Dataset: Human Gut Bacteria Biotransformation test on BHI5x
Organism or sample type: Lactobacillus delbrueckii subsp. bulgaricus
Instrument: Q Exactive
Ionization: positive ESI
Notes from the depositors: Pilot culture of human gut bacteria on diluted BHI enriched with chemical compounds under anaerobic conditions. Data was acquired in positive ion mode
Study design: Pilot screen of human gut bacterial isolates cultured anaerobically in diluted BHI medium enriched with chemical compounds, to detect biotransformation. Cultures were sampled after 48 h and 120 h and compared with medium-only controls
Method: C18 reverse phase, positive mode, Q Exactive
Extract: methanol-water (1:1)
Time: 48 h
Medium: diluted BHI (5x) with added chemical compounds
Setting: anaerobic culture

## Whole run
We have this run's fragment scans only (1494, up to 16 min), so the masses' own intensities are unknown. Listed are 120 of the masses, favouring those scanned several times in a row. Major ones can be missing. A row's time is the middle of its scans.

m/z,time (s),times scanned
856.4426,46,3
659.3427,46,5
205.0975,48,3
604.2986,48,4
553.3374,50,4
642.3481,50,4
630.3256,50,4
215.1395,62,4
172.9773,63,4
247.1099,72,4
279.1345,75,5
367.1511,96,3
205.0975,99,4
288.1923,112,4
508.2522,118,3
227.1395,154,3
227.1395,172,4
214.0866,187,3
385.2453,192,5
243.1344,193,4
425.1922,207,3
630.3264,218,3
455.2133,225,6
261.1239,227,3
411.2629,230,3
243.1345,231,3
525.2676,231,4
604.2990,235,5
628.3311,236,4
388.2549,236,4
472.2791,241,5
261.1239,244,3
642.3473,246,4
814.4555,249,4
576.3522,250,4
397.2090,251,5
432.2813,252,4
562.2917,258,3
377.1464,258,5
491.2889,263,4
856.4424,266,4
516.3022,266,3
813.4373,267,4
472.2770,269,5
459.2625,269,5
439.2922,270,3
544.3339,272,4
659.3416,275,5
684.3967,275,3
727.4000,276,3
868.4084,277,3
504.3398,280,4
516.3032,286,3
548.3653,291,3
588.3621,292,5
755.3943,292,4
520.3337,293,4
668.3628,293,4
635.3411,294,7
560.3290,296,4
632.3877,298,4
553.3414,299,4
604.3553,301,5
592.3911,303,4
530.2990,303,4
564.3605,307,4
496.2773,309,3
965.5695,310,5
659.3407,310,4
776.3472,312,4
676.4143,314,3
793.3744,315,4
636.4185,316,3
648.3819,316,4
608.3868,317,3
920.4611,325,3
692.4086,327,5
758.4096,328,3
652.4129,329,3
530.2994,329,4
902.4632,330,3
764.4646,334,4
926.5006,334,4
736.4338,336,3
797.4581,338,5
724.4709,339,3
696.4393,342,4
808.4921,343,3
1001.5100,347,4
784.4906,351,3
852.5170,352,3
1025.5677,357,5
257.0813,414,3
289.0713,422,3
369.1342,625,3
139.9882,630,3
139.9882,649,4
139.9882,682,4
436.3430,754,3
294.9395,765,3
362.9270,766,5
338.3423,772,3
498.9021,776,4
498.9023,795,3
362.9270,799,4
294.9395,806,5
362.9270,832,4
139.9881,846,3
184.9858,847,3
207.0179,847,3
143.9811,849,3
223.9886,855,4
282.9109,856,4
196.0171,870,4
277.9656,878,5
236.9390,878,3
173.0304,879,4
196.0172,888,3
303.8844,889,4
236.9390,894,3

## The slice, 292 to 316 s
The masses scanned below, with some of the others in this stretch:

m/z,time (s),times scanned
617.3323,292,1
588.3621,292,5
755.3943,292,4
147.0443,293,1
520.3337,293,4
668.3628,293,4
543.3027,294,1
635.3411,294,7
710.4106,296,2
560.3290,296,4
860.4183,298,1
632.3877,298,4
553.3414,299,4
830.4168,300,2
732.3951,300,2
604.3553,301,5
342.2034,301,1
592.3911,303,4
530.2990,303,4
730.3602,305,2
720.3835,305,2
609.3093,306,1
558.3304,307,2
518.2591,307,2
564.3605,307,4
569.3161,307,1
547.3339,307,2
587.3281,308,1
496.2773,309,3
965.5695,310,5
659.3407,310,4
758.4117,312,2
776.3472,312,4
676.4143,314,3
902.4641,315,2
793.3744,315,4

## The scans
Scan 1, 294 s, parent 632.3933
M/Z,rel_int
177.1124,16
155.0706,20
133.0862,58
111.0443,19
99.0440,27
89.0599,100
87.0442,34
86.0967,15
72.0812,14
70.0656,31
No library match. No confident formula. Fragments with one fitting formula: 155.0706 C8H11O3+, 133.0862 C6H13O3+, 111.0443 C6H7O2+, 99.0440 C5H7O2+, 89.0599 C4H9O2+, 87.0442 C4H7O2+, 86.0967 C5H12N+, 72.0812 C4H10N+, 70.0656 C4H8N+. Commonly read as 133.0862 (polyethylene glycol unit), 89.0599 (polyethylene glycol unit), 86.0967 (leucine or isoleucine immonium), though other structures fit.

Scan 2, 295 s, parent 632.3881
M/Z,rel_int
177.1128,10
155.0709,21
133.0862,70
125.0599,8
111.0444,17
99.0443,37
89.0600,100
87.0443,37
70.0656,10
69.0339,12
Best ion formula, uncertain: C28H58NO14+. (p = 0.59).
Peaks: 177.1128 C8H17O4+; 155.0709 C8H11O3+; 133.0862 C6H13O3+; 125.0599 C7H9O2+; 111.0444 C6H7O2+; 99.0443 C5H7O2+; 89.0600 C4H9O2+; 87.0443 C4H7O2+; 69.0339 C4H5O+

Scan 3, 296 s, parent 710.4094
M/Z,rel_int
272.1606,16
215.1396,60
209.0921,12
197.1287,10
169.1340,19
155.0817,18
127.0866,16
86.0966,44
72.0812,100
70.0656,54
Likely CC(C)CC(NC(=O)C(NC(=O)C1CCCN1C(=O)C(N)CCC(=O)O)C(C)C)C(=O)NCC(=O)N1CCCC1C(=O)NC(C(=O)O)C(C)C or a close isomer (C33H55N7O10, [M+H]+). (p = 0.74).
Peaks: 272.1606 C12H22N3O4+; 215.1396 C10H19N2O3+; 209.0921 C10H13N2O3+; 197.1287 C10H17N2O2+; 169.1340 C9H17N2O+; 155.0817 C7H11N2O2+; 127.0866 C6H11N2O+; 86.0966 C5H12N+; 72.0812 C4H10N+; 70.0656 C4H8N+

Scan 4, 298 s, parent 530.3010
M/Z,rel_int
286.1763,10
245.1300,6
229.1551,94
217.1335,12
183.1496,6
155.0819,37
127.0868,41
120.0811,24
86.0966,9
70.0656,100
Tentatively CCC(C)C(NC(=O)C1CCCN1C(=O)CNC(=O)C1CCCN1C(=O)C(N)Cc1ccccc1)C(=O)O or a related isomer (C27H39N5O6, [M+H]+). (p = 0.53). Class: Polypeptides.
Peaks: 286.1763 C13H24N3O4+; 229.1551 C11H21N2O3+; 217.1335 C13H17N2O+; 183.1496 C10H19N2O+; 155.0819 C7H11N2O2+; 127.0868 C6H11N2O+; 120.0811 C8H10N+; 86.0966 C5H12N+; 70.0656 C4H8N+
Possible structures for C27H39N5O6 [M+H]+ (probability): 40% CCC(C)C(NC(=O)C1CCCN1C(=O)CNC(=O)C1CCCN1C(=O)C(N)Cc1ccccc1)C(=O)O; 4% CC(C)CC(NC(=O)C1CCCN1C(=O)CNC(=O)C1CCCN1C(=O)C(N)Cc1ccccc1)C(=O)O (in silico); 56% other

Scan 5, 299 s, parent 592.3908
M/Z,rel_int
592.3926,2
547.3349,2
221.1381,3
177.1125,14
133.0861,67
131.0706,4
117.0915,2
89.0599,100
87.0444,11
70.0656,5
Ion C26H58NO13+, likely [M+NH4]+ of C26H54O13; structure open. (p = 0.77). Class: Organooxygen compounds.
Peaks: 592.3926 C26H58NO13+ (precursor); 177.1125 C8H17O4+; 133.0861 C6H13O3+; 131.0706 C6H11O3+; 89.0599 C4H9O2+; 87.0444 C4H7O2+
Possible structures for C26H54O13 [M+NH4]+ (probability): 43% CCOCCOCCOCCOCCOCCOCCOCCOCCOCCOCCOCCOCCO; 5% OCCOCCOCCOCCOCCOCCCCOCCOCCOCCOCCOCCOCCO; 52% other

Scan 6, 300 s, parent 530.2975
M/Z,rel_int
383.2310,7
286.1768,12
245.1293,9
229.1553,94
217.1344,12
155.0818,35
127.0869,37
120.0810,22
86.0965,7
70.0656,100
Tentatively CCC(C)C(NC(=O)C1CCCN1C(=O)CNC(=O)C1CCCN1C(=O)C(N)Cc1ccccc1)C(=O)O or a related isomer (C27H39N5O6, [M+H]+). (p = 0.53). Class: Polypeptides.
Peaks: 286.1768 C13H24N3O4+; 245.1293 C14H17N2O2+; 229.1553 C11H21N2O3+; 217.1344 C13H17N2O+; 155.0818 C7H11N2O2+; 127.0869 C6H11N2O+; 120.0810 C8H10N+; 86.0965 C5H12N+; 70.0656 C4H8N+
Possible structures for C27H39N5O6 [M+H]+ (probability): 40% CCC(C)C(NC(=O)C1CCCN1C(=O)CNC(=O)C1CCCN1C(=O)C(N)Cc1ccccc1)C(=O)O; 4% CC(C)CC(NC(=O)C1CCCN1C(=O)CNC(=O)C1CCCN1C(=O)C(N)Cc1ccccc1)C(=O)O (in silico); 56% other

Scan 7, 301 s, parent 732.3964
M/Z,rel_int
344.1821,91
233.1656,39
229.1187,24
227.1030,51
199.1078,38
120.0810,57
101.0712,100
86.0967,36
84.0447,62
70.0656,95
Elutes with scan 3, and the two masses fit one molecule, C33H55N7O10, as [M+H]+ there and [M+Na]+ here. Without that clue: Composition C35H54N7O10+; not identified further. (p = 0.92). Class: Carboxylic acids and derivatives. This scan alone may not settle the call.
Peaks: 344.1821 C15H26N3O6+; 233.1656 C14H21N2O+; 229.1187 C10H17N2O4+; 227.1030 C10H15N2O4+; 199.1078 C9H15N2O3+; 120.0810 C8H10N+; 101.0712 C4H9N2O+; 86.0967 C5H12N+; 84.0447 C4H6NO+; 70.0656 C4H8N+

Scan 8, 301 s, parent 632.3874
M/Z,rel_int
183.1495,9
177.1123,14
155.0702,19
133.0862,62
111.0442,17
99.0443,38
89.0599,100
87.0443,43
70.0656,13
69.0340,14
Best ion formula, uncertain: C28H58NO14+. (p = 0.59).
Peaks: 177.1123 C8H17O4+; 155.0702 C8H11O3+; 133.0862 C6H13O3+; 111.0442 C6H7O2+; 99.0443 C5H7O2+; 89.0599 C4H9O2+; 87.0443 C4H7O2+; 69.0340 C4H5O+

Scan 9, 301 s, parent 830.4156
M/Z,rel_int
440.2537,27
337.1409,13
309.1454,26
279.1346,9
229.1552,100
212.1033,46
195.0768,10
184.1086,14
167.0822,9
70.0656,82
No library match. No confident formula. Fragments with one fitting formula: 167.0822 C8H11N2O2+, 70.0656 C4H8N+. Commonly read as 70.0656 (proline immonium), though other structures fit.

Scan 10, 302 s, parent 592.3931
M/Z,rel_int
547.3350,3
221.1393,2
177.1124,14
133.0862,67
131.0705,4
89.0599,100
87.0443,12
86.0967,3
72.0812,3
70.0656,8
Ion C26H58NO13+, likely [M+NH4]+ of C26H54O13; structure open. (p = 0.82). Class: Organooxygen compounds.
Peaks: 177.1124 C8H17O4+; 133.0862 C6H13O3+; 89.0599 C4H9O2+; 87.0443 C4H7O2+
Possible structures for C26H54O13 [M+NH4]+ (probability): 16% CCOCCOCCOCCOCCOCCOCCOCCOCCOCCOCCOCCOCCO; 9% OCCOCCOCCOCCOCCOCCCCOCCOCCOCCOCCOCCOCCO; 75% other

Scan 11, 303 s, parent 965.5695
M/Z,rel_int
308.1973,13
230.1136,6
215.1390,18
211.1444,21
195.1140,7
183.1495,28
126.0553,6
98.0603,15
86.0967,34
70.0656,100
Best ion formula, uncertain: C45H77N10O13+. (p = 0.61).
Peaks: 308.1973 C16H26N3O3+; 230.1136 C9H16N3O4+; 215.1390 C10H19N2O3+; 211.1444 C11H19N2O2+; 195.1140 C10H15N2O2+; 183.1495 C10H19N2O+; 126.0553 C6H8NO2+; 98.0603 C5H8NO+; 86.0967 C5H12N+; 70.0656 C4H8N+
Possible structures for C45H76N10O13 [M+H]+ (probability): 12% CCC(C)C(N)C(=O)N1CCCC1C(=O)N1CCCC1C(=O)NC(CC(C)C)C(=O)NC(C(=O)NC(CCC(N)=O)C(=O)NC(C(=O)N1CCCC1C(=O)NC(C(=O)O)C(C)C)C(C)O)C(C)O; 88% other

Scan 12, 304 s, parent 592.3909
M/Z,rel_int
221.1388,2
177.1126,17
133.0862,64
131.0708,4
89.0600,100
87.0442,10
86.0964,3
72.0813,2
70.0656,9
Ion C26H58NO13+, likely [M+NH4]+ of C26H54O13; structure open. (p = 0.82). Class: Organooxygen compounds.
Peaks: 177.1126 C8H17O4+; 133.0862 C6H13O3+; 89.0600 C4H9O2+; 87.0442 C4H7O2+
Possible structures for C26H54O13 [M+NH4]+ (probability): 16% CCOCCOCCOCCOCCOCCOCCOCCOCCOCCOCCOCCOCCO; 9% OCCOCCOCCOCCOCCOCCCCOCCOCCOCCOCCOCCOCCO; 75% other

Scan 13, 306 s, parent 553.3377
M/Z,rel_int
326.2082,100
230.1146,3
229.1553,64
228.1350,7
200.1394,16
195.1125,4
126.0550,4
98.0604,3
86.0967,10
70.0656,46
Best ion formula, uncertain: C26H45N6O7+. This scan alone may not settle the call. (p = 0.65).
Peaks: 326.2082 C16H28N3O4+; 229.1553 C11H21N2O3+; 228.1350 C10H18N3O3+; 200.1394 C9H18N3O2+; 126.0550 C6H8NO2+; 86.0967 C5H12N+; 70.0656 C4H8N+
Possible structures for C26H44N6O7 [M+H]+ (probability): 19% CCC(C)C(NC(=O)C(N)CC(N)=O)C(=O)N1CCCC1C(=O)N1CCCC1C(=O)NC(CC(C)C)C(=O)O; 5% CCC(C)C(NC(=O)C1CCCN1C(=O)C1CCCN1C(=O)C(NC(=O)C(N)CC(N)=O)C(C)CC)C(=O)O (in silico); 76% other

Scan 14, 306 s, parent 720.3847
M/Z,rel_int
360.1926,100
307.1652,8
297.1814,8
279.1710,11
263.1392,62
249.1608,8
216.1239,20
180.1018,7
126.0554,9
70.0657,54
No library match. No confident formula. Fragments with one fitting formula: 126.0554 C6H8NO2+, 70.0657 C4H8N+. Commonly read as 70.0657 (proline immonium), though other structures fit.

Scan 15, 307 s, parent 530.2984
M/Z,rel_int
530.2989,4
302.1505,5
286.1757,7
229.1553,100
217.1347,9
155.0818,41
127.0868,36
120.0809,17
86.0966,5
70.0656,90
Tentatively CCC(C)C(NC(=O)C1CCCN1C(=O)CNC(=O)C1CCCN1C(=O)C(N)Cc1ccccc1)C(=O)O or a related isomer (C27H39N5O6, [M+H]+). (p = 0.53). Class: Polypeptides.
Peaks: 530.2989 C27H40N5O6+ (precursor); 302.1505 C16H20N3O3+; 286.1757 C13H24N3O4+; 229.1553 C11H21N2O3+; 217.1347 C13H17N2O+; 155.0818 C7H11N2O2+; 127.0868 C6H11N2O+; 120.0809 C8H10N+; 86.0966 C5H12N+; 70.0656 C4H8N+
Possible structures for C27H39N5O6 [M+H]+ (probability): 40% CCC(C)C(NC(=O)C1CCCN1C(=O)CNC(=O)C1CCCN1C(=O)C(N)Cc1ccccc1)C(=O)O; 4% CC(C)CC(NC(=O)C1CCCN1C(=O)CNC(=O)C1CCCN1C(=O)C(N)Cc1ccccc1)C(=O)O (in silico); 56% other

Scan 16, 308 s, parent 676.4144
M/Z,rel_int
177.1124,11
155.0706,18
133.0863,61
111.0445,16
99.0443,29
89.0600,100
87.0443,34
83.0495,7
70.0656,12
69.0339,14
Best ion formula, uncertain: C30H62NO15+. (p = 0.59).
Peaks: 177.1124 C8H17O4+; 155.0706 C8H11O3+; 133.0863 C6H13O3+; 111.0445 C6H7O2+; 99.0443 C5H7O2+; 89.0600 C4H9O2+; 87.0443 C4H7O2+; 83.0495 C5H7O+; 69.0339 C4H5O+
Possible structures for C30H58O15 [M+NH4]+ (probability): 12% CCOCCOCCOCCOCCOCCOC1COC2C(OCCOCCOCCOCCOCCOCCO)COC12 (in silico); 88% other

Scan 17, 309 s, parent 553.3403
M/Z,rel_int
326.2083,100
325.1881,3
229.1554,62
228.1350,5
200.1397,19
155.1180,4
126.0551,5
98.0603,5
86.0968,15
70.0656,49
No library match. No confident formula. Fragments with one fitting formula: 98.0603 C5H8NO+, 86.0968 C5H12N+, 70.0656 C4H8N+. Commonly read as 70.0656 (proline immonium), though other structures fit.

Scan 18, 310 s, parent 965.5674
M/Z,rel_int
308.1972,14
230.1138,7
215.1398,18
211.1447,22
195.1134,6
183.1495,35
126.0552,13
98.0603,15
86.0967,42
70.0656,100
Best ion formula, uncertain: C45H77N10O13+. (p = 0.61).
Peaks: 308.1972 C16H26N3O3+; 230.1138 C9H16N3O4+; 215.1398 C10H19N2O3+; 211.1447 C11H19N2O2+; 195.1134 C10H15N2O2+; 183.1495 C10H19N2O+; 126.0552 C6H8NO2+; 98.0603 C5H8NO+; 86.0967 C5H12N+; 70.0656 C4H8N+
Possible structures for C45H76N10O13 [M+H]+ (probability): 12% CCC(C)C(N)C(=O)N1CCCC1C(=O)N1CCCC1C(=O)NC(CC(C)C)C(=O)NC(C(=O)NC(CCC(N)=O)C(=O)NC(C(=O)N1CCCC1C(=O)NC(C(=O)O)C(C)C)C(C)O)C(C)O; 88% other

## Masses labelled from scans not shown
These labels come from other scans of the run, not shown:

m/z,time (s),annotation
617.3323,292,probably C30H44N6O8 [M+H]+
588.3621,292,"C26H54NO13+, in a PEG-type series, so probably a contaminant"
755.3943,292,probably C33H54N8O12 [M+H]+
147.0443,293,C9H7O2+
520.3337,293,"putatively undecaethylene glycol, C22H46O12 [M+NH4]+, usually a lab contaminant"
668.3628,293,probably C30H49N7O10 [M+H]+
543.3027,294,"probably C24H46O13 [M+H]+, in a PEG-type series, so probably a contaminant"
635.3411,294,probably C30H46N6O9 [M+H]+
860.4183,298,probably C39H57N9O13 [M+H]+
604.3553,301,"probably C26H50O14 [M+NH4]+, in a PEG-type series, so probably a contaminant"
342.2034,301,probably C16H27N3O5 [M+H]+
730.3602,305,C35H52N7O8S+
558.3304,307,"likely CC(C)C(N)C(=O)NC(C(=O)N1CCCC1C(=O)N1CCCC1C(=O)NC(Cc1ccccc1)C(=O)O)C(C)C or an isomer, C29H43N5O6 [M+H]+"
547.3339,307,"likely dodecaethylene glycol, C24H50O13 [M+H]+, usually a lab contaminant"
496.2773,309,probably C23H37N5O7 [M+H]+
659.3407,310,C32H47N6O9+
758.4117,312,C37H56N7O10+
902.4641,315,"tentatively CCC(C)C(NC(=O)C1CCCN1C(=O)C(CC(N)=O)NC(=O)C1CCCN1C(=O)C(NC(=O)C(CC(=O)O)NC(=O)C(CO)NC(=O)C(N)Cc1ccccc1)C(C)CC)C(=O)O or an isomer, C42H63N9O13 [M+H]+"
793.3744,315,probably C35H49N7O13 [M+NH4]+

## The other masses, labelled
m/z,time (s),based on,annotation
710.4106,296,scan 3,"likely CC(C)CC(NC(=O)C(NC(=O)C1CCCN1C(=O)C(N)CCC(=O)O)C(C)C)C(=O)NCC(=O)N1CCCC1C(=O)NC(C(=O)O)C(C)C or an isomer, C33H55N7O10 [M+H]+"
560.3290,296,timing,"probably [M+NH4]+ of the molecule that gives 543.3027 (C24H46O13), in a PEG-type series, so probably a contaminant"
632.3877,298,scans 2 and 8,"tentatively C28H58NO14+, in a PEG-type series, so probably a contaminant"
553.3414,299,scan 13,tentatively C26H45N6O7+
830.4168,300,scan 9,unlabelled
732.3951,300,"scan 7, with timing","probably C35H54N7O10+, though it may just be [M+Na]+ of the molecule that gives 710.4106 (C33H55N7O10)"
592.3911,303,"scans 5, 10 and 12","probably C26H54O13 [M+NH4]+, in a PEG-type series, so probably a contaminant"
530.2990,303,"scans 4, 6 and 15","tentatively CCC(C)C(NC(=O)C1CCCN1C(=O)CNC(=O)C1CCCN1C(=O)C(N)Cc1ccccc1)C(=O)O or an isomer, C27H39N5O6 [M+H]+"
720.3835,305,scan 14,unlabelled
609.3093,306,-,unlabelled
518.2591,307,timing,probably [M+Na]+ of the molecule that gives 496.2773 (C23H37N5O7)
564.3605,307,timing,"probably [M+NH4]+ of the molecule that gives 547.3339 (likely dodecaethylene glycol), usually a lab contaminant"
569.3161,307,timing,"probably [M+Na]+ of the molecule that gives 547.3339 (likely dodecaethylene glycol), usually a lab contaminant"
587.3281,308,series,"probably an ethoxylated polymer, one of a series 44.026 Da apart in neutral mass"
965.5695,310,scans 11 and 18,tentatively C45H77N10O13+
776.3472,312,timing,probably [M+H]+ of the molecule that gives 793.3744 (C35H49N7O13)
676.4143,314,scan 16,"tentatively C30H62NO15+, in a PEG-type series, so probably a contaminant"

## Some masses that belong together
- At 294 s, 2 masses probably come from one molecule, C24H46O13, in a PEG-type series, so probably a contaminant: 543.3027 [M+H]+ and 560.3290 [M+NH4]+.
- At 307 s, 3 masses probably come from one molecule, likely dodecaethylene glycol (C24H50O13), usually a lab contaminant: 547.3339 [M+H]+, 569.3161 [M+Na]+ and 564.3605 [M+NH4]+.
- At 309 s, 2 masses probably come from one molecule, C23H37N5O7: 496.2773 [M+H]+ and 518.2591 [M+Na]+.
- At 315 s, 2 masses probably come from one molecule, C35H49N7O13: 793.3744 [M+NH4]+ and 776.3472 [M+H]+.